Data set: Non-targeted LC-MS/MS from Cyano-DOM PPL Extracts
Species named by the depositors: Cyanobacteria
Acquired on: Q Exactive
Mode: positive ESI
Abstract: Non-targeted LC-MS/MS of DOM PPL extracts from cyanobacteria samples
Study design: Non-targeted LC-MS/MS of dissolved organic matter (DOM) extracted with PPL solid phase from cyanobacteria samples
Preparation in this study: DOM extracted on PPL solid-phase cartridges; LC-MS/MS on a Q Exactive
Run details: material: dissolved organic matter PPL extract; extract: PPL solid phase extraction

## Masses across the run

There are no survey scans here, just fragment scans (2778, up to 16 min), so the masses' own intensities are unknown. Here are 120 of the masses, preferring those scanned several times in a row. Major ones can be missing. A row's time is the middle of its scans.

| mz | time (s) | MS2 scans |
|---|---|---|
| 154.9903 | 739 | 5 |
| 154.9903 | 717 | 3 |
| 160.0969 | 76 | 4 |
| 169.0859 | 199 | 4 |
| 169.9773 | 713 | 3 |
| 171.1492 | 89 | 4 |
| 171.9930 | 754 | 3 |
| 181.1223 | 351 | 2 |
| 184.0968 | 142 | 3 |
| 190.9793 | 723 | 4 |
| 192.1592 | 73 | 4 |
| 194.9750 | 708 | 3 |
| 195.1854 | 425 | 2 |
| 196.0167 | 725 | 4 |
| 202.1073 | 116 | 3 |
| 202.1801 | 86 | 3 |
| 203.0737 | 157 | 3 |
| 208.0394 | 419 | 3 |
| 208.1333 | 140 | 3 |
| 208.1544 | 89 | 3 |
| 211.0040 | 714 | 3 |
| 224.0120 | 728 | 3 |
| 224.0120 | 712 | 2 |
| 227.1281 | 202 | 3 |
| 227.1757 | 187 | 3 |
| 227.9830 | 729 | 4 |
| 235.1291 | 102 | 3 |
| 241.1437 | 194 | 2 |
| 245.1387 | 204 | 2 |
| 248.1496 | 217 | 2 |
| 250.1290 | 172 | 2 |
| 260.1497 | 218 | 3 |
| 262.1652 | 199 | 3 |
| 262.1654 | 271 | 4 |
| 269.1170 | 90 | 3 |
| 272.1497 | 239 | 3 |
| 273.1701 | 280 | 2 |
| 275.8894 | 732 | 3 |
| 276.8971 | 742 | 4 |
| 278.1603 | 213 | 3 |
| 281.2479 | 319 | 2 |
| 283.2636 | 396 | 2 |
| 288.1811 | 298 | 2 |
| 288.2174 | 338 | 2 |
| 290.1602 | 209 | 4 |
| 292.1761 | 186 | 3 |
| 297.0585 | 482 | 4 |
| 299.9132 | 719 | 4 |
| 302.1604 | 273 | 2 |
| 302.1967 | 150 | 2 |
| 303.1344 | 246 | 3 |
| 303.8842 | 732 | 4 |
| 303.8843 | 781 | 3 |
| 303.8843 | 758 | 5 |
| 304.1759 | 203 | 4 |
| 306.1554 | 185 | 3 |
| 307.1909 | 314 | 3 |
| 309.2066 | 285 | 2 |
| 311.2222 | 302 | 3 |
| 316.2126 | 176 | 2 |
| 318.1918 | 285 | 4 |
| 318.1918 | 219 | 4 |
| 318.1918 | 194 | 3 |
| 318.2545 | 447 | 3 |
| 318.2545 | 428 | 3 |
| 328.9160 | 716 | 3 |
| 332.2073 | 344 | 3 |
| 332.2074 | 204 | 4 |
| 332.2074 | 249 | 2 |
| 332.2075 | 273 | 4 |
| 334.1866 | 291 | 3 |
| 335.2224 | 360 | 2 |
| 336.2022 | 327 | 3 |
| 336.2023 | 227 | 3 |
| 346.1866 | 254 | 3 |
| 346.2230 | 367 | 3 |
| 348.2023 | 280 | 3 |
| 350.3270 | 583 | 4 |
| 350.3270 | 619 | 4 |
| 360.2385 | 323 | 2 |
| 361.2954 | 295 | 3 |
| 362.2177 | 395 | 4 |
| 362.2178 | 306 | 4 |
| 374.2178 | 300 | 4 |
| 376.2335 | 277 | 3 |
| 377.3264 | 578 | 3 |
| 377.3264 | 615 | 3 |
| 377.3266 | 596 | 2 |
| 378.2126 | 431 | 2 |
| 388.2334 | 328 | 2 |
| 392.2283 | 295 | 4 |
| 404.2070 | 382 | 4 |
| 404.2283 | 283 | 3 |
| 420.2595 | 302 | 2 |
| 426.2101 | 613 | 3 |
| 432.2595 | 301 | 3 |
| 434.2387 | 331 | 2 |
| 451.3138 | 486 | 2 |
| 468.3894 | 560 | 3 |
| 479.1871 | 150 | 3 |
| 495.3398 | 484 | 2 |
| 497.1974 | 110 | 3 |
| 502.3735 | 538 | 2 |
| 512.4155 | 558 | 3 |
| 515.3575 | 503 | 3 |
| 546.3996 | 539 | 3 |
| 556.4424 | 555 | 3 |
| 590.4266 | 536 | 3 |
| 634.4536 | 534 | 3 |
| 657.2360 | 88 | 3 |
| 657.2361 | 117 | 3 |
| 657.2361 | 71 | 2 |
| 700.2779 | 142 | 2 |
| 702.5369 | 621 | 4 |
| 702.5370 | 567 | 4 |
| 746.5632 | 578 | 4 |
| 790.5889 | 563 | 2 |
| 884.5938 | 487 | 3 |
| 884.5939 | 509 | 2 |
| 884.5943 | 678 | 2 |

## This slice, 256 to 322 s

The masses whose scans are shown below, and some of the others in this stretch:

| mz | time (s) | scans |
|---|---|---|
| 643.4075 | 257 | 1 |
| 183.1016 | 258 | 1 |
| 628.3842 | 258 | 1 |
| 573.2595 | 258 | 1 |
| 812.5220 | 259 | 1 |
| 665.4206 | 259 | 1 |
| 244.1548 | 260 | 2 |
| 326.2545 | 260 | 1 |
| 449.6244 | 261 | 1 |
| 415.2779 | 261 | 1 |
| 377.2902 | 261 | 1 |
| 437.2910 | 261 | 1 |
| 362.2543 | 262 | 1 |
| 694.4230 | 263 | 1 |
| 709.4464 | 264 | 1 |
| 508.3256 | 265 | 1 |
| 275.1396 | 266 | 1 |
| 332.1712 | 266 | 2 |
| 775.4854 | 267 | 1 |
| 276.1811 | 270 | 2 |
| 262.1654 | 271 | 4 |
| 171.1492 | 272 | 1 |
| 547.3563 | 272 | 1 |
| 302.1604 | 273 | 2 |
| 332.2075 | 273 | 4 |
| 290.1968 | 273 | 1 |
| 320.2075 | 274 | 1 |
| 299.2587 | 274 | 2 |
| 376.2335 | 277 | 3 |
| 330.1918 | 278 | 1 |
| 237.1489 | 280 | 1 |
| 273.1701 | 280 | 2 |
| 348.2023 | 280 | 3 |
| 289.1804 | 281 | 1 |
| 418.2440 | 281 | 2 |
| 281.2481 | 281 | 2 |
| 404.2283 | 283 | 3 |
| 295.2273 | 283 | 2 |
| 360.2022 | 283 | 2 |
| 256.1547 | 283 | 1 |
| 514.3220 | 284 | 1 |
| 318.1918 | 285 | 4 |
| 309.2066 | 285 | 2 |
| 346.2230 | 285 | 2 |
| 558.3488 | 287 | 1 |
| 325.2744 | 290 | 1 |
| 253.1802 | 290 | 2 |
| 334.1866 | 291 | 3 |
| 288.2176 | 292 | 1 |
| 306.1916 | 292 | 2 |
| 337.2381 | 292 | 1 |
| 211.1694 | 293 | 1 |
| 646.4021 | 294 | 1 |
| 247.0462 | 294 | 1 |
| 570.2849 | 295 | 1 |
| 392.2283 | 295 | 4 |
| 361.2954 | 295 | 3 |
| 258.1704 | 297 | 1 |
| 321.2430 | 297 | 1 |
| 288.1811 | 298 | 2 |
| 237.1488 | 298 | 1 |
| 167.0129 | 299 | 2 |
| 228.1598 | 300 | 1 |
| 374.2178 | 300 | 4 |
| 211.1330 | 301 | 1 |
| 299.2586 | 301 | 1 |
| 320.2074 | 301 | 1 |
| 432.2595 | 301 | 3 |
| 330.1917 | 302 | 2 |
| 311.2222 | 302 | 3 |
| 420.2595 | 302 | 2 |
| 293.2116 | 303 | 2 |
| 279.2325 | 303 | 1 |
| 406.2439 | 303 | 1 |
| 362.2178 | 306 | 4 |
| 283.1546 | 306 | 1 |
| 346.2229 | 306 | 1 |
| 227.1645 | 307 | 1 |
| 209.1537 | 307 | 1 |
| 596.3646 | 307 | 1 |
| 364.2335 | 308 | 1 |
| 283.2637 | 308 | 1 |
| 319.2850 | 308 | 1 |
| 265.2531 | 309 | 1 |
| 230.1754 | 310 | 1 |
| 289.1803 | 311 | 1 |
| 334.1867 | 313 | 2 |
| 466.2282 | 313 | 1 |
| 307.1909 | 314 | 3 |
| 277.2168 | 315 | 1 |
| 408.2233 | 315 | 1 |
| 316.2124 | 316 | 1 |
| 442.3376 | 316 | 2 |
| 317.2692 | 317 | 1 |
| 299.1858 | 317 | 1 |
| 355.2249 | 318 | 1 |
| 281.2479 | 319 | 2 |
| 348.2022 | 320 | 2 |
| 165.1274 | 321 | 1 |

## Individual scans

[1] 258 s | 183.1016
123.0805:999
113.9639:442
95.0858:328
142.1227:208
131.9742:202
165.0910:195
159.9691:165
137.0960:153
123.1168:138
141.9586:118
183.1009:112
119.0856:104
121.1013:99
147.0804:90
Best ion formula, uncertain: C10H15O3+. May be an in-source fragment.
Peak assignments:
- 183.1009 C10H15O3+ precursor
- 165.0910 C10H13O2+ (loss of H2O)
- 147.0804 C10H11O+ (loss of 2 H2O)
- 137.0960 C9H13O+ (loss of CH2O2)
- 123.0805 C8H11O+ (loss of C2H4O2)
- 121.1013 C9H13+ (loss of CH2O3)
- 119.0856 C9H11+ (loss of CH2O2 + H2O)
- 95.0858 C7H11+ (loss of C3H4O3)

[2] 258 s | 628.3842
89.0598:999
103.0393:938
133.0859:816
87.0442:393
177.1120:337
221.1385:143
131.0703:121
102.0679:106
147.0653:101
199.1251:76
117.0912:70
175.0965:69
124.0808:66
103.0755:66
Candidate ion formulas, none certain: C36H54NO8+ 0.37; C29H59NO11P+ 0.12. By mass alone: 117.0912 C6H13O2+, 103.0755 C5H11O2+, 103.0393 C4H7O3+, 89.0598 C4H9O2+, 87.0442 C4H7O2+. Possible markers: 89.0598 (polyethylene glycol unit).

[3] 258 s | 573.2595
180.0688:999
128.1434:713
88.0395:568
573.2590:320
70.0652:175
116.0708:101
Best ion formula, uncertain: C25H41N4O9S+.
Peak assignments:
- 573.2590 C25H41N4O9S+ precursor
- 180.0688 C6H14NO3S+
- 128.1434 C8H18N+
- 116.0708 C5H10NO2+
- 88.0395 C3H6NO2+
- 70.0652 C4H8N+

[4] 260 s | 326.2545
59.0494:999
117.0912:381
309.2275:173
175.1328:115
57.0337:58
Likely PPG (5), CC(O)COC(C)COC(C)COC(C)COC(C)CO (C15H32O6, [M+NH4]+).
Structure candidates for C15H32O6 [M+NH4]+, most likely first:
- PPG (5), CC(O)COC(C)COC(C)COC(C)COC(C)CO, p=0.71
- OCCCOCCCOCCCOCCCOCCCO, p=0.09
- CC(O)COCC(C)OC(C)COCC(C)OC(C)CO, p=0.03
- other, p=0.17
Peak assignments:
- 309.2275 C15H33O6+ (loss of NH3)
- 175.1328 C9H19O3+
- 117.0912 C6H13O2+
- 59.0494 C3H7O+
- 57.0337 C3H5O+

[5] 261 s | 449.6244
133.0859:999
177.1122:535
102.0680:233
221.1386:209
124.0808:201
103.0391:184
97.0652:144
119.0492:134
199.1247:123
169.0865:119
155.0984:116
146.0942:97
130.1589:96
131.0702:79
By mass alone: 130.1589 C8H20N+, 103.0391 C4H7O3+, 97.0652 C6H9O+.

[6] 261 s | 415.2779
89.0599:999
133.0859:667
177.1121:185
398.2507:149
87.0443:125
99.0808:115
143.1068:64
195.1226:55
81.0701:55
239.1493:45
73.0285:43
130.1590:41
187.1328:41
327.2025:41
Neutral losses: NH3 to 398.2507. By mass alone: 143.1068 C8H15O2+, 99.0808 C6H11O+, 89.0599 C4H9O2+, 87.0443 C4H7O2+, 81.0701 C6H9+. Possible markers: 89.0599 (polyethylene glycol unit).

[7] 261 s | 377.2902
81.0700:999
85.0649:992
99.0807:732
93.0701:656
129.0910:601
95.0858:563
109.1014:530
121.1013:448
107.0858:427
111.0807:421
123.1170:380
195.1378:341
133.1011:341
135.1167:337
Likely formula C20H40O6 ([M+H]+, ion C20H41O6+).
Peak assignments:
- 195.1378 C12H19O2+
- 135.1167 C10H15+
- 133.1011 C10H13+
- 129.0910 C7H13O2+
- 123.1170 C9H15+
- 121.1013 C9H13+
- 111.0807 C7H11O+
- 109.1014 C8H13+
- 107.0858 C8H11+
- 99.0807 C6H11O+
- 95.0858 C7H11+
- 93.0701 C7H9+
- 85.0649 C5H9O+
- 81.0700 C6H9+

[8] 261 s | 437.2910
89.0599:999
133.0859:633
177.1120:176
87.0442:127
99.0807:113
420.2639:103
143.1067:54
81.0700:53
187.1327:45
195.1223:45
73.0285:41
Candidate ion formulas, none certain: C25H41O6+ 0.86. If C25H41O6+: assigned product ions: 195.1223 C8H19O5+, 187.1327 C10H19O3+, 143.1067 C8H15O2+, 99.0807 C6H11O+, 87.0442 C4H7O2+, 81.0700 C6H9+, 73.0285 C3H5O2+.

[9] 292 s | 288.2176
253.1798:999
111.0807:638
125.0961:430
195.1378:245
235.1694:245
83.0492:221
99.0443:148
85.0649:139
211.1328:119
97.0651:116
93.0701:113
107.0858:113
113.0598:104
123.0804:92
Likely formula C15H26O4 ([M+NH4]+, ion C15H30NO4+).
Peak assignments:
- 253.1798 C15H25O3+ (loss of H2O + NH3)
- 235.1694 C15H23O2+ (loss of 2 H2O + NH3)
- 211.1328 C12H19O3+
- 195.1378 C12H19O2+
- 125.0961 C8H13O+
- 123.0804 C8H11O+
- 113.0598 C6H9O2+
- 111.0807 C7H11O+
- 107.0858 C8H11+
- 99.0443 C5H7O2+
- 97.0651 C6H9O+
- 93.0701 C7H9+
- 85.0649 C5H9O+
- 83.0492 C5H7O+

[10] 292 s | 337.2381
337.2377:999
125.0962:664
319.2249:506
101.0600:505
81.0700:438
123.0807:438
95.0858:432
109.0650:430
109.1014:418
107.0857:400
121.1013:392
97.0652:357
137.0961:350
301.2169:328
Ion formula C20H33O4+; adduct and structure open.
Peak assignments:
- 337.2377 C20H33O4+ precursor
- 301.2169 C20H29O2+ (loss of 2 H2O)
- 137.0961 C9H13O+
- 125.0962 C8H13O+
- 123.0807 C8H11O+
- 121.1013 C9H13+
- 109.1014 C8H13+
- 109.0650 C7H9O+
- 107.0857 C8H11+
- 101.0600 C5H9O2+
- 97.0652 C6H9O+
- 95.0858 C7H11+
- 81.0700 C6H9+

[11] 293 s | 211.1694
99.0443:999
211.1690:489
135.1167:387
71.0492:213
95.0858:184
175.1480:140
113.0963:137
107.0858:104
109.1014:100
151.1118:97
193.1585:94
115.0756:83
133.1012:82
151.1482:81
Ion formula C13H23O2+; adduct and structure open.
Peak assignments:
- 211.1690 C13H23O2+ precursor
- 193.1585 C13H21O+ (loss of H2O)
- 175.1480 C13H19+ (loss of 2 H2O)
- 151.1482 C11H19+ (loss of C2H4O2)
- 151.1118 C10H15O+ (loss of C3H8O)
- 135.1167 C10H15+ (loss of C3H8O2)
- 133.1012 C10H13+
- 115.0756 C6H11O2+ (loss of C7H12)
- 113.0963 C7H13O+ (loss of C6H10O)
- 109.1014 C8H13+
- 107.0858 C8H11+
- 99.0443 C5H7O2+
- 95.0858 C7H11+
- 71.0492 C4H7O+

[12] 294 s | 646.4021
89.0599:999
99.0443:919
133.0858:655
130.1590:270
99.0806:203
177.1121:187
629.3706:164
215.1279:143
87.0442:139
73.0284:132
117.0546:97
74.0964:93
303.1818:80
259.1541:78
Ion formula C29H60NO14+; adduct and structure open.
Peak assignments:
- 303.1818 C15H27O6+
- 259.1541 C13H23O5+
- 215.1279 C11H19O4+
- 177.1121 C8H17O4+
- 133.0858 C6H13O3+
- 117.0546 C5H9O3+
- 99.0806 C6H11O+
- 99.0443 C5H7O2+
- 89.0599 C4H9O2+
- 87.0442 C4H7O2+
- 73.0284 C3H5O2+

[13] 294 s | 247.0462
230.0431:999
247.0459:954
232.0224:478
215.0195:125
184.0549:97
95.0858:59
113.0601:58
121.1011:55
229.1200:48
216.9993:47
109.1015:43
Likely formula C10H14O3S2 ([M+H]+, ion C10H15O3S2+).
Peak assignments:
- 247.0459 C10H15O3S2+ precursor
- 232.0224 C9H12O3S2+•
- 230.0431 C10H14O2S2+•
- 216.9993 C8H9O3S2+ (loss of C2H6)
- 215.0195 C9H11O2S2+ (loss of CH4O)
- 121.1011 C9H13+
- 113.0601 C6H9O2+
- 109.1015 C8H13+
- 95.0858 C7H11+

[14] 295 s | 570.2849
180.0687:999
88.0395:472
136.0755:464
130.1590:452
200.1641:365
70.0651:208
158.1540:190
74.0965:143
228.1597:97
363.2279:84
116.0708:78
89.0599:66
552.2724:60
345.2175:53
Likely formula C27H43N3O8S ([M+H]+, ion C27H44N3O8S+).
Peak assignments:
- 552.2724 C27H42N3O7S+ (loss of H2O)
- 363.2279 C20H31N2O4+
- 345.2175 C20H29N2O3+
- 228.1597 C12H22NO3+
- 200.1641 C11H22NO2+
- 180.0687 C6H14NO3S+
- 158.1540 C9H20NO+
- 136.0755 C8H10NO+
- 130.1590 C8H20N+
- 116.0708 C5H10NO2+
- 88.0395 C3H6NO2+
- 74.0965 C4H12N+
- 70.0651 C4H8N+

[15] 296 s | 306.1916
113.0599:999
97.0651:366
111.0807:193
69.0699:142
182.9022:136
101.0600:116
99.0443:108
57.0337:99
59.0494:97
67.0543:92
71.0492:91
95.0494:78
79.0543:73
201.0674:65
Likely formula C14H24O6 ([M+NH4]+, ion C14H28NO6+).
Peak assignments:
- 113.0599 C6H9O2+
- 111.0807 C7H11O+
- 101.0600 C5H9O2+
- 99.0443 C5H7O2+
- 97.0651 C6H9O+
- 95.0494 C6H7O+
- 79.0543 C6H7+
- 71.0492 C4H7O+
- 69.0699 C5H9+
- 67.0543 C5H7+
- 59.0494 C3H7O+
- 57.0337 C3H5O+

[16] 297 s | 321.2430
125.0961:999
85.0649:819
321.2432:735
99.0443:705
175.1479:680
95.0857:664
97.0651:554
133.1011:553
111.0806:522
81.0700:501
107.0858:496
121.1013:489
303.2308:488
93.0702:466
Ion formula C20H33O3+; adduct and structure open.
Peak assignments:
- 321.2432 C20H33O3+ precursor
- 303.2308 C20H31O2+ (loss of H2O)
- 175.1479 C13H19+
- 133.1011 C10H13+
- 125.0961 C8H13O+
- 121.1013 C9H13+
- 111.0806 C7H11O+
- 107.0858 C8H11+
- 99.0443 C5H7O2+
- 97.0651 C6H9O+
- 95.0857 C7H11+
- 93.0702 C7H9+
- 85.0649 C5H9O+
- 81.0700 C6H9+

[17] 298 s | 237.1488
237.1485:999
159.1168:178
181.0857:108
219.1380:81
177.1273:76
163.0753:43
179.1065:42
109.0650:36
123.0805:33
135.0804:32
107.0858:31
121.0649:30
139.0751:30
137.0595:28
Likely formula C14H20O3 ([M+H]+, ion C14H21O3+).
Peak assignments:
- 237.1485 C14H21O3+ precursor
- 219.1380 C14H19O2+ (loss of H2O)
- 181.0857 C10H13O3+ (loss of C4H8)
- 179.1065 C11H15O2+ (loss of C3H6O)
- 177.1273 C12H17O+ (loss of C2H4O2)
- 163.0753 C10H11O2+ (loss of C4H10O)
- 159.1168 C12H15+ (loss of C2H6O3)
- 139.0751 C8H11O2+ (loss of C6H10O)
- 137.0595 C8H9O2+
- 135.0804 C9H11O+
- 123.0805 C8H11O+
- 121.0649 C8H9O+
- 109.0650 C7H9O+
- 107.0858 C8H11+

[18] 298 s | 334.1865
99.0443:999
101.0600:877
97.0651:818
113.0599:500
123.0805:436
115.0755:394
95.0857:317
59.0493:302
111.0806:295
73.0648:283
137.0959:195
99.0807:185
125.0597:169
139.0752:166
Likely formula C15H24O7 ([M+NH4]+, ion C15H28NO7+).
Peak assignments:
- 139.0752 C8H11O2+
- 137.0959 C9H13O+
- 125.0597 C7H9O2+
- 123.0805 C8H11O+
- 115.0755 C6H11O2+
- 113.0599 C6H9O2+
- 111.0806 C7H11O+
- 101.0600 C5H9O2+
- 99.0807 C6H11O+
- 99.0443 C5H7O2+
- 97.0651 C6H9O+
- 95.0857 C7H11+
- 73.0648 C4H9O+
- 59.0493 C3H7O+

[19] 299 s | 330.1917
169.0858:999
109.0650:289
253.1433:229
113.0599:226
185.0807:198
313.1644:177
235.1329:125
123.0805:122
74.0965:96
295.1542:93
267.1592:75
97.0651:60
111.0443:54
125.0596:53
Ion formula C16H28NO6+; adduct and structure open.
Peak assignments:
- 313.1644 C16H25O6+ (loss of NH3)
- 295.1542 C16H23O5+ (loss of H2O + NH3)
- 267.1592 C15H23O4+ (loss of CH5NO2)
- 253.1433 C14H21O4+ (loss of C2H7NO2)
- 235.1329 C14H19O3+
- 185.0807 C9H13O4+
- 169.0858 C9H13O3+
- 125.0596 C7H9O2+
- 123.0805 C8H11O+
- 113.0599 C6H9O2+
- 111.0443 C6H7O2+
- 109.0650 C7H9O+
- 97.0651 C6H9O+

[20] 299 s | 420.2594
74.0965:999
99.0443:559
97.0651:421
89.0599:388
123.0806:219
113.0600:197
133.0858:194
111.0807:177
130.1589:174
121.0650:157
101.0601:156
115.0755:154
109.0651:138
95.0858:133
Ion formula C20H38NO8+; adduct and structure open.
Peak assignments:
- 133.0858 C6H13O3+
- 123.0806 C8H11O+
- 121.0650 C8H9O+
- 115.0755 C6H11O2+
- 113.0600 C6H9O2+
- 111.0807 C7H11O+
- 109.0651 C7H9O+
- 101.0601 C5H9O2+
- 99.0443 C5H7O2+
- 97.0651 C6H9O+
- 95.0858 C7H11+
- 89.0599 C4H9O2+

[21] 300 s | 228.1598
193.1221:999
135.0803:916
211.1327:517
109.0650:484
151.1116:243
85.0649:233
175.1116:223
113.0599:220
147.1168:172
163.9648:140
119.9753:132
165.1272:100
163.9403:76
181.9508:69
Ion formula C12H22NO3+; adduct and structure open.
Peak assignments:
- 211.1327 C12H19O3+ (loss of NH3)
- 193.1221 C12H17O2+ (loss of H2O + NH3)
- 175.1116 C12H15O+ (loss of 2 H2O + NH3)
- 165.1272 C11H17O+ (loss of CH5NO2)
- 151.1116 C10H15O+ (loss of C2H7NO2)
- 147.1168 C11H15+
- 135.0803 C9H11O+
- 113.0599 C6H9O2+
- 109.0650 C7H9O+
- 85.0649 C5H9O+

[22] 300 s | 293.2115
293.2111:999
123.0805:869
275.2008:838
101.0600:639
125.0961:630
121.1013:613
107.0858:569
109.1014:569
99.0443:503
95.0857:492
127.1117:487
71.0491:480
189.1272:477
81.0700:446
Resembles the [M+H-H2O]+ spectrum of 5-hydroxyculmorin (CC1(C)C(O)CCC2(C)C3C(O)CC2(C)C(O)C31, m/z 237.1849); the precursor differs by +C3H4O. Ion formula C18H29O3+. The link is tentative.
Peak assignments:
- 293.2111 C18H29O3+ precursor
- 275.2008 C18H27O2+ (loss of H2O)
- 189.1272 C13H17O+
- 125.0961 C8H13O+
- 123.0805 C8H11O+
- 121.1013 C9H13+
- 109.1014 C8H13+
- 107.0858 C8H11+
- 95.0857 C7H11+
- 81.0700 C6H9+

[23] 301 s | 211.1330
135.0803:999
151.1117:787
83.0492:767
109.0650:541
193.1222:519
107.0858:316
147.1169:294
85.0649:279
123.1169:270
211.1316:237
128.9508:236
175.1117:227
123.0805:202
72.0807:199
Ion formula C12H19O3+; adduct and structure open.
Peak assignments:
- 211.1316 C12H19O3+ precursor
- 193.1222 C12H17O2+ (loss of H2O)
- 175.1117 C12H15O+ (loss of 2 H2O)
- 151.1117 C10H15O+ (loss of C2H4O2)
- 147.1169 C11H15+ (loss of CH2O2 + H2O)
- 135.0803 C9H11O+ (loss of C3H8O2)
- 123.1169 C9H15+ (loss of C3H4O3)
- 123.0805 C8H11O+ (loss of C4H8O2)
- 109.0650 C7H9O+
- 107.0858 C8H11+
- 85.0649 C5H9O+
- 83.0492 C5H7O+

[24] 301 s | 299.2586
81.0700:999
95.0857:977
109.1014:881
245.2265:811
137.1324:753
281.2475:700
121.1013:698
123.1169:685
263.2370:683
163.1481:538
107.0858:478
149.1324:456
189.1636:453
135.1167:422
Ion formula C18H35O3+; adduct and structure open.
Peak assignments:
- 281.2475 C18H33O2+ (loss of H2O)
- 263.2370 C18H31O+ (loss of 2 H2O)
- 245.2265 C18H29+ (loss of 3 H2O)
- 163.1481 C12H19+
- 149.1324 C11H17+
- 137.1324 C10H17+
- 135.1167 C10H15+
- 123.1169 C9H15+
- 121.1013 C9H13+
- 109.1014 C8H13+
- 107.0858 C8H11+
- 95.0857 C7H11+
- 81.0700 C6H9+

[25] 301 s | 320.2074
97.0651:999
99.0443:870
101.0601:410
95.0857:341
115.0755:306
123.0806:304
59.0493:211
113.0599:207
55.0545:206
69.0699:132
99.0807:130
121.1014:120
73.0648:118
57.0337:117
Likely formula C15H26O6 ([M+NH4]+, ion C15H30NO6+).
Structure candidates for C15H26O6 [M+NH4]+, most likely first:
- CC1(C)OCC(C2OC(C)(C)OC2C2COC(C)(C)O2)O1, p=0.23
- CC1(C)OCC(C2OC(C)(C)OC3COC(C)(C)OC32)O1, p=0.04
- other, p=0.73
Peak assignments:
- 123.0806 C8H11O+
- 121.1014 C9H13+
- 115.0755 C6H11O2+
- 113.0599 C6H9O2+
- 101.0601 C5H9O2+
- 99.0807 C6H11O+
- 99.0443 C5H7O2+
- 97.0651 C6H9O+
- 95.0857 C7H11+
- 73.0648 C4H9O+
- 69.0699 C5H9+
- 59.0493 C3H7O+
- 57.0337 C3H5O+
- 55.0545 C4H7+

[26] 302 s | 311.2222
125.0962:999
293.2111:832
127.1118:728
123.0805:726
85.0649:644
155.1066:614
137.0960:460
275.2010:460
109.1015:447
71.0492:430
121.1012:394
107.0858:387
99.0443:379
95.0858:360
Ion formula C18H31O4+; adduct and structure open.
Peak assignments:
- 293.2111 C18H29O3+ (loss of H2O)
- 275.2010 C18H27O2+ (loss of 2 H2O)
- 155.1066 C9H15O2+
- 137.0960 C9H13O+
- 127.1118 C8H15O+
- 125.0962 C8H13O+
- 123.0805 C8H11O+
- 121.1012 C9H13+
- 109.1015 C8H13+
- 107.0858 C8H11+
- 99.0443 C5H7O2+
- 95.0858 C7H11+
- 85.0649 C5H9O+
- 71.0492 C4H7O+

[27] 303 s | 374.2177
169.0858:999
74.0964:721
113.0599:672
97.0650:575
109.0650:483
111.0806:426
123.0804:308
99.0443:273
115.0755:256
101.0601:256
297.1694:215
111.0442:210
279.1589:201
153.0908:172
Best ion formula, uncertain: C18H32NO7+.
Peak assignments:
- 297.1694 C16H25O5+ (loss of C2H7NO2)
- 279.1589 C16H23O4+
- 169.0858 C9H13O3+
- 153.0908 C9H13O2+
- 123.0804 C8H11O+
- 115.0755 C6H11O2+
- 113.0599 C6H9O2+
- 111.0806 C7H11O+
- 111.0442 C6H7O2+
- 109.0650 C7H9O+
- 101.0601 C5H9O2+
- 99.0443 C5H7O2+
- 97.0650 C6H9O+

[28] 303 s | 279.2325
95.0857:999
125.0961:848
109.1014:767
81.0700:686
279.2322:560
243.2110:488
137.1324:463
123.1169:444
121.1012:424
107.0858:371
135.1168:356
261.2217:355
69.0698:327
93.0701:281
Ion formula C18H31O2+; adduct and structure open.
Structure candidates, most likely first:
- CC(=O)C=CC1C(C)(O)CCC2C(C)(C)CCCC21C as [M+H]+, p=0.04
- CC1(C)CCCC2(C)C1CCC(C)(O)C2C=C(CO)CO as [M+H-H2O]+, p=0.04
- 3-hydroxy-6,10,14-trimethylpentadeca-5,9,13-trien-2-one, CC(=O)C(O)CC=C(C)CCC=C(C)CCC=C(C)C as [M+H]+, p=0.03
- other, p=0.89
Peak assignments:
- 279.2322 C18H31O2+ precursor
- 261.2217 C18H29O+ (loss of H2O)
- 243.2110 C18H27+ (loss of 2 H2O)
- 137.1324 C10H17+
- 135.1168 C10H15+
- 125.0961 C8H13O+
- 123.1169 C9H15+
- 121.1012 C9H13+
- 109.1014 C8H13+
- 107.0858 C8H11+
- 95.0857 C7H11+
- 93.0701 C7H9+
- 81.0700 C6H9+
- 69.0698 C5H9+

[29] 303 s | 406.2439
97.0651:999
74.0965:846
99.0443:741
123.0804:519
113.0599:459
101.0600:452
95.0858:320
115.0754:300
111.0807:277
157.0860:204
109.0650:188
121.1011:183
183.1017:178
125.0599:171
Ion formula C19H36NO8+; adduct and structure open.
Peak assignments:
- 183.1017 C10H15O3+
- 157.0860 C8H13O3+
- 125.0599 C7H9O2+
- 123.0804 C8H11O+
- 121.1011 C9H13+
- 115.0754 C6H11O2+
- 113.0599 C6H9O2+
- 111.0807 C7H11O+
- 109.0650 C7H9O+
- 101.0600 C5H9O2+
- 99.0443 C5H7O2+
- 97.0651 C6H9O+
- 95.0858 C7H11+

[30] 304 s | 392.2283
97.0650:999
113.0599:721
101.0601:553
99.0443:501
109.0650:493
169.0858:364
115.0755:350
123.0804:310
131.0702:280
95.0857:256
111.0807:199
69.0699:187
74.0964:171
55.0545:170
Likely formula C18H30O8 ([M+NH4]+, ion C18H34NO8+).
Structure candidates for C18H30O8 [M+NH4]+, most likely first:
- CC(OCC1CO1)C(OCC1CO1)C(OCC1CO1)C(C)OCC1CO1, p=0.07
- C(OCC(COCC1CO1)C(COCC1CO1)COCC1CO1)C1CO1, p=0.04
- other, p=0.89
Peak assignments:
- 169.0858 C9H13O3+
- 131.0702 C6H11O3+
- 123.0804 C8H11O+
- 115.0755 C6H11O2+
- 113.0599 C6H9O2+
- 111.0807 C7H11O+
- 109.0650 C7H9O+
- 101.0601 C5H9O2+
- 99.0443 C5H7O2+
- 97.0650 C6H9O+
- 95.0857 C7H11+
- 69.0699 C5H9+
- 55.0545 C4H7+

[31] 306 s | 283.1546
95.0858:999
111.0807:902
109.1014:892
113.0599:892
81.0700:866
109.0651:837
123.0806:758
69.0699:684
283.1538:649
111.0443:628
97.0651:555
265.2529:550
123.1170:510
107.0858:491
Ion formula C15H23O5+; adduct and structure open.
Peak assignments:
- 283.1538 C15H23O5+ precursor
- 123.1170 C9H15+
- 123.0806 C8H11O+
- 113.0599 C6H9O2+
- 111.0807 C7H11O+
- 111.0443 C6H7O2+
- 109.1014 C8H13+
- 109.0651 C7H9O+
- 107.0858 C8H11+
- 97.0651 C6H9O+
- 95.0858 C7H11+
- 81.0700 C6H9+
- 69.0699 C5H9+

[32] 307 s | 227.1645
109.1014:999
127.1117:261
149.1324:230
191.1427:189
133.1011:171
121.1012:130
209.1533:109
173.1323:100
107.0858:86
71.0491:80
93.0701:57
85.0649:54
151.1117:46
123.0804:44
Likely formula C13H22O3 ([M+H]+, ion C13H23O3+).
Peak assignments:
- 209.1533 C13H21O2+ (loss of H2O)
- 191.1427 C13H19O+ (loss of 2 H2O)
- 173.1323 C13H17+ (loss of 3 H2O)
- 151.1117 C10H15O+ (loss of C3H8O2)
- 149.1324 C11H17+ (loss of C2H6O3)
- 133.1011 C10H13+
- 127.1117 C8H15O+
- 123.0804 C8H11O+
- 121.1012 C9H13+
- 109.1014 C8H13+
- 107.0858 C8H11+
- 93.0701 C7H9+
- 85.0649 C5H9O+
- 71.0491 C4H7O+

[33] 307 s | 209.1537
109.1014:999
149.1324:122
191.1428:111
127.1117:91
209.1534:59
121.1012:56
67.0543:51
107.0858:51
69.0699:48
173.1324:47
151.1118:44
Comes out with scan 32, and the two masses fit one molecule, C13H22O3, as [M+H]+ there and [M+H-H2O]+ here. That would make the ion C13H21O2+.
Peak assignments:
- 209.1534 C13H21O2+ precursor
- 191.1428 C13H19O+ (loss of H2O)
- 173.1324 C13H17+ (loss of 2 H2O)
- 151.1118 C10H15O+ (loss of C3H6O)
- 149.1324 C11H17+ (loss of C2H4O2)
- 127.1117 C8H15O+ (loss of C5H6O)
- 121.1012 C9H13+ (loss of C4H8O2)
- 109.1014 C8H13+
- 107.0858 C8H11+
- 69.0699 C5H9+
- 67.0543 C5H7+

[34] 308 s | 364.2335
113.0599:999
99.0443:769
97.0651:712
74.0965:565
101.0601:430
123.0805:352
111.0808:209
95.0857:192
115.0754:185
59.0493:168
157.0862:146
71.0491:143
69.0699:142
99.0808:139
Ion formula C17H34NO7+; adduct and structure open.
Peak assignments:
- 157.0862 C8H13O3+
- 123.0805 C8H11O+
- 115.0754 C6H11O2+
- 113.0599 C6H9O2+
- 111.0808 C7H11O+
- 101.0601 C5H9O2+
- 99.0808 C6H11O+
- 99.0443 C5H7O2+
- 97.0651 C6H9O+
- 95.0857 C7H11+
- 71.0491 C4H7O+
- 69.0699 C5H9+
- 59.0493 C3H7O+

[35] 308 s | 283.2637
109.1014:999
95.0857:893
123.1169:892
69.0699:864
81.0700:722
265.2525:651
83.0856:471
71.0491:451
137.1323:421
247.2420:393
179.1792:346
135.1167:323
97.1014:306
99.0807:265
Ion formula C18H35O2+; adduct and structure open. May be an in-source fragment.
Peak assignments:
- 265.2525 C18H33O+ (loss of H2O)
- 247.2420 C18H31+ (loss of 2 H2O)
- 179.1792 C13H23+
- 137.1323 C10H17+
- 135.1167 C10H15+
- 123.1169 C9H15+
- 109.1014 C8H13+
- 99.0807 C6H11O+
- 97.1014 C7H13+
- 95.0857 C7H11+
- 83.0856 C6H11+
- 81.0700 C6H9+
- 71.0491 C4H7O+
- 69.0699 C5H9+

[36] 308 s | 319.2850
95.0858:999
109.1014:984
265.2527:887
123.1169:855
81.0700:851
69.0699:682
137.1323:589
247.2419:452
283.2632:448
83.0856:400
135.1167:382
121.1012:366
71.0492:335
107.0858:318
Likely formula C18H38O4 ([M+H]+, ion C18H39O4+).
Peak assignments:
- 283.2632 C18H35O2+ (loss of 2 H2O)
- 265.2527 C18H33O+ (loss of 3 H2O)
- 247.2419 C18H31+
- 137.1323 C10H17+
- 135.1167 C10H15+
- 123.1169 C9H15+
- 121.1012 C9H13+
- 109.1014 C8H13+
- 107.0858 C8H11+
- 95.0858 C7H11+
- 83.0856 C6H11+
- 81.0700 C6H9+
- 71.0492 C4H7O+
- 69.0699 C5H9+

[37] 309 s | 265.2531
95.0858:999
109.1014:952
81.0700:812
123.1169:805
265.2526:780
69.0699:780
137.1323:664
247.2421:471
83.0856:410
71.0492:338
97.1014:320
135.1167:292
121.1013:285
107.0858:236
Ion formula C18H33O+; adduct and structure open.
Peak assignments:
- 265.2526 C18H33O+ precursor
- 247.2421 C18H31+ (loss of H2O)
- 137.1323 C10H17+
- 135.1167 C10H15+
- 123.1169 C9H15+
- 121.1013 C9H13+
- 109.1014 C8H13+
- 107.0858 C8H11+
- 97.1014 C7H13+
- 95.0858 C7H11+
- 83.0856 C6H11+
- 81.0700 C6H9+
- 71.0492 C4H7O+
- 69.0699 C5H9+

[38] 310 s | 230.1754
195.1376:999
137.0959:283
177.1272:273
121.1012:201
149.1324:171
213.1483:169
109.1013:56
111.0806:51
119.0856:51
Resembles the [M+NH4]+ spectrum of 2-((1S)-1-Hydroxypentyl)-4-methoxy-2,3-dihydropyran-6-one (CCCCC(O)C1CC(OC)=CC(=O)O1, m/z 232.1543); the precursor differs by +CH2 -O. Ion C12H24NO3+, neutral C12H20O3. The formula is firmer than the structure.
Peak assignments:
- 213.1483 C12H21O3+ (loss of NH3)
- 195.1376 C12H19O2+ (loss of H2O + NH3)
- 177.1272 C12H17O+ (loss of 2 H2O + NH3)
- 149.1324 C11H17+
- 137.0959 C9H13O+
- 121.1012 C9H13+
- 119.0856 C9H11+
- 111.0806 C7H11O+
- 109.1013 C8H13+

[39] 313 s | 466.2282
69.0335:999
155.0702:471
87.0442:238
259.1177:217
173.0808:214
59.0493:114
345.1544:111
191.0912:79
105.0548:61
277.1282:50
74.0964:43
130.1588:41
[M+NH4]+ of C20H32O11; best candidate, uncertain: CC(O)CC(=O)OC(C)CC(=O)OC(C)CC(=O)OC(C)CC(=O)OC(C)CC(=O)O.
Structure candidates for C20H32O11 [M+NH4]+, most likely first:
- CC(O)CC(=O)OC(C)CC(=O)OC(C)CC(=O)OC(C)CC(=O)OC(C)CC(=O)O, p=0.67
- other, p=0.33
Peak assignments:
- 345.1544 C16H25O8+
- 277.1282 C12H21O7+
- 259.1177 C12H19O6+
- 191.0912 C8H15O5+
- 173.0808 C8H13O4+
- 155.0702 C8H11O3+
- 105.0548 C4H9O3+
- 87.0442 C4H7O2+
- 69.0335 C4H5O+
- 59.0493 C3H7O+

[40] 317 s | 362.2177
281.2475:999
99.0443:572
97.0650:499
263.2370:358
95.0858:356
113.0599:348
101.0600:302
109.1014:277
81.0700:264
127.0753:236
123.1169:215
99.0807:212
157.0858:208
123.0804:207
Ion formula C17H32NO7+; adduct and structure open. A better scan would help confirm this.
Peak assignments:
- 157.0858 C8H13O3+
- 127.0753 C7H11O2+
- 123.1169 C9H15+
- 123.0804 C8H11O+
- 113.0599 C6H9O2+
- 109.1014 C8H13+
- 101.0600 C5H9O2+
- 99.0807 C6H11O+
- 99.0443 C5H7O2+
- 97.0650 C6H9O+
- 95.0858 C7H11+
- 81.0700 C6H9+

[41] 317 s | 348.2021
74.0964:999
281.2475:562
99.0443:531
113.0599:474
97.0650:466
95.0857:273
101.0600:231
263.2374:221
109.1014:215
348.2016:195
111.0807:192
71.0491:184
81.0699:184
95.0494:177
Ion formula C16H30NO7+; adduct and structure open. A better scan would help confirm this.
Peak assignments:
- 348.2016 C16H30NO7+ precursor
- 113.0599 C6H9O2+
- 111.0807 C7H11O+
- 109.1014 C8H13+
- 101.0600 C5H9O2+
- 99.0443 C5H7O2+
- 97.0650 C6H9O+
- 95.0857 C7H11+
- 95.0494 C6H7O+
- 81.0699 C6H9+
- 71.0491 C4H7O+

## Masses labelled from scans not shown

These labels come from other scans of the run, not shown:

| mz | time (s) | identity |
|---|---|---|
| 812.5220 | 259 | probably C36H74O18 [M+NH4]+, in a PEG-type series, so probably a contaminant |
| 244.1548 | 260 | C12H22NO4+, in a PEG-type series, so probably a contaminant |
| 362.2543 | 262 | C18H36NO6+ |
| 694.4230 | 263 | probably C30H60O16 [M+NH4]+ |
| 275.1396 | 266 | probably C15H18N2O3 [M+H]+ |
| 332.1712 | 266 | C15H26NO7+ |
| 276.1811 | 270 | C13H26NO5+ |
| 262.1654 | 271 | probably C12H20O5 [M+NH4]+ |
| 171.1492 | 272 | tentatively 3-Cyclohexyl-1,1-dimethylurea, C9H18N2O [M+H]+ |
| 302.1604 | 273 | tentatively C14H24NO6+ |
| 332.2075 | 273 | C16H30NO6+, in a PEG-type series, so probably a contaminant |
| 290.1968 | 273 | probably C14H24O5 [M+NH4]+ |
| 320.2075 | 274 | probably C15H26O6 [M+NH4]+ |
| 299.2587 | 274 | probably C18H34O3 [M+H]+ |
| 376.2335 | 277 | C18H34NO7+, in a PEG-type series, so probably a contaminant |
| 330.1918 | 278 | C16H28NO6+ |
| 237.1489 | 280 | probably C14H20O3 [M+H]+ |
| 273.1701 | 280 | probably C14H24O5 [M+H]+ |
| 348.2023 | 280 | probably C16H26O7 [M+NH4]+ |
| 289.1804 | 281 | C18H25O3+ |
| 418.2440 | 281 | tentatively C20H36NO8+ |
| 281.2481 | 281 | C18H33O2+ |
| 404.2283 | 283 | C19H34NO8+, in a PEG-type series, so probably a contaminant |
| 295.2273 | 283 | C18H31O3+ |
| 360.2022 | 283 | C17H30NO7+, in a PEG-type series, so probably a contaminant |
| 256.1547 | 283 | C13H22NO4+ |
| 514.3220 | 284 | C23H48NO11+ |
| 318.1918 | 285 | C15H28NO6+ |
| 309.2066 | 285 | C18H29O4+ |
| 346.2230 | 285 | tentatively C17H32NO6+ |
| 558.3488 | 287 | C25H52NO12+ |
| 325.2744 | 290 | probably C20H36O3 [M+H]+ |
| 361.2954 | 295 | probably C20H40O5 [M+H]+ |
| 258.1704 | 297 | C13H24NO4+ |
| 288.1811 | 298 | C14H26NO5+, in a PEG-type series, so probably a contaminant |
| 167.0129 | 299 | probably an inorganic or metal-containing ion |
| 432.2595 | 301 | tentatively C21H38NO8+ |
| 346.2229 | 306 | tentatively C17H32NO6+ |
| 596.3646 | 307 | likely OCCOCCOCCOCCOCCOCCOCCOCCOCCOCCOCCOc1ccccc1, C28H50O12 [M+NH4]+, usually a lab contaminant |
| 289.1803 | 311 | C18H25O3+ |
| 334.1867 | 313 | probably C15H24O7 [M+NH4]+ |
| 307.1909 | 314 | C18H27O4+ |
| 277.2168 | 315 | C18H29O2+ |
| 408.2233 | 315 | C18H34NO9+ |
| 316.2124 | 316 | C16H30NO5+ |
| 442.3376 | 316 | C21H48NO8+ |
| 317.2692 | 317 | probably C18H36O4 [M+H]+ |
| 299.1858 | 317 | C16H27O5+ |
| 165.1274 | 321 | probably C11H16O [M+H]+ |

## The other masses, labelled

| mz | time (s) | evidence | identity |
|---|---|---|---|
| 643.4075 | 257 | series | probably a PEG-type polymer or detergent, one of a series with steps of C2H4O |
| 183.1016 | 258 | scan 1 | tentatively C10H15O3+ |
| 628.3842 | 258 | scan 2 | not assigned |
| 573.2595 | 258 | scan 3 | tentatively C25H41N4O9S+ |
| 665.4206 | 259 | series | probably a PEG-type polymer or detergent, one of a series with steps of C2H4O |
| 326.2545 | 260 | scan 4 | likely PPG (5), C15H32O6 [M+NH4]+, usually a lab contaminant |
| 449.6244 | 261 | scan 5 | not assigned |
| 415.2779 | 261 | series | probably a PEG-type polymer or detergent, one of a series with steps of C2H4O |
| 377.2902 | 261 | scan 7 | probably C20H40O6 [M+H]+ |
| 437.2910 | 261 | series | probably a PEG-type polymer or detergent, one of a series with steps of C2H4O |
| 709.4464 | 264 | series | probably a PEG-type polymer or detergent, one of a series with steps of C2H4O |
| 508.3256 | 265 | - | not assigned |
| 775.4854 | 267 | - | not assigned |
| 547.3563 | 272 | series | probably a PEG-type polymer or detergent, one of a series with steps of C2H4O |
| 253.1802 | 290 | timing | probably [M+H-H2O]+ of the molecule that gives 288.2176 (C15H26O4) |
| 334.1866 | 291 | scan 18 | probably C15H24O7 [M+NH4]+ |
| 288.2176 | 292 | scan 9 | probably C15H26O4 [M+NH4]+ |
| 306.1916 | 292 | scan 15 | probably C14H24O6 [M+NH4]+ |
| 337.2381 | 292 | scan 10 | C20H33O4+ |
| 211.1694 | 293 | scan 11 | C13H23O2+ |
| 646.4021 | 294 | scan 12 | C29H60NO14+ |
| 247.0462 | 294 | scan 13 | probably C10H14O3S2 [M+H]+ |
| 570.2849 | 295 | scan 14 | probably C27H43N3O8S [M+H]+ |
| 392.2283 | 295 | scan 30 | probably C18H30O8 [M+NH4]+ |
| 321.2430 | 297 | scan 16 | C20H33O3+ |
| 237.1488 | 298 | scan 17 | probably C14H20O3 [M+H]+ |
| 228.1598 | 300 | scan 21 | C12H22NO3+ |
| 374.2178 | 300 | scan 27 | tentatively C18H32NO7+ |
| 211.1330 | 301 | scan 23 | C12H19O3+ |
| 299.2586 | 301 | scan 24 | C18H35O3+ |
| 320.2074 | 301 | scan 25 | probably C15H26O6 [M+NH4]+ |
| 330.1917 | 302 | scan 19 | C16H28NO6+ |
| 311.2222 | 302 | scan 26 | C18H31O4+ |
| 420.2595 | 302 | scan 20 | C20H38NO8+, in a PEG-type series, so probably a contaminant |
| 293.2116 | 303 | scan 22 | C18H29O3+ |
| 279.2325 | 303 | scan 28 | C18H31O2+ |
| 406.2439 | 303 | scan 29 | C19H36NO8+ |
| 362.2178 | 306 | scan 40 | probably C17H32NO7+ |
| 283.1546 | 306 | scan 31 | C15H23O5+ |
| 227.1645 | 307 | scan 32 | probably C13H22O3 [M+H]+ |
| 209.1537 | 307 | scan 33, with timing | probably [M+H-H2O]+ of the molecule that gives 227.1645 (C13H22O3) |
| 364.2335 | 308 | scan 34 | C17H34NO7+ |
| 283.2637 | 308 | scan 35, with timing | probably [M+H-2H2O]+ of the molecule that gives 319.2850 (C18H38O4) |
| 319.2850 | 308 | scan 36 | probably C18H38O4 [M+H]+ |
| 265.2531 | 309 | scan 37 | C18H33O+ |
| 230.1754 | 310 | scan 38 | probably C12H20O3 [M+NH4]+ |
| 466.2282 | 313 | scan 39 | tentatively CC(O)CC(=O)OC(C)CC(=O)OC(C)CC(=O)OC(C)CC(=O)OC(C)CC(=O)O, C20H32O11 [M+NH4]+ |
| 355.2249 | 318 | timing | probably [M+K]+ of the molecule that gives 317.2692 (C18H36O4) |
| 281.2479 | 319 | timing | probably [M+H-2H2O]+ of the molecule that gives 317.2692 (C18H36O4) |
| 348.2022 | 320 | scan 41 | probably C16H30NO7+ |

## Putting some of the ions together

- At 292 s, 2 masses probably come from one molecule, C15H26O4: 288.2176 [M+NH4]+ and 253.1802 [M+H-H2O]+.
- At 307 s, 2 masses probably come from one molecule, C13H22O3: 227.1645 [M+H]+ and 209.1537 [M+H-H2O]+.
- At 308 s, 2 masses probably come from one molecule, C18H38O4: 319.2850 [M+H]+ and 283.2637 [M+H-2H2O]+.
- At 317 s, 3 masses probably come from one molecule, C18H36O4: 317.2692 [M+H]+, 355.2249 [M+K]+ and 281.2479 [M+H-2H2O]+.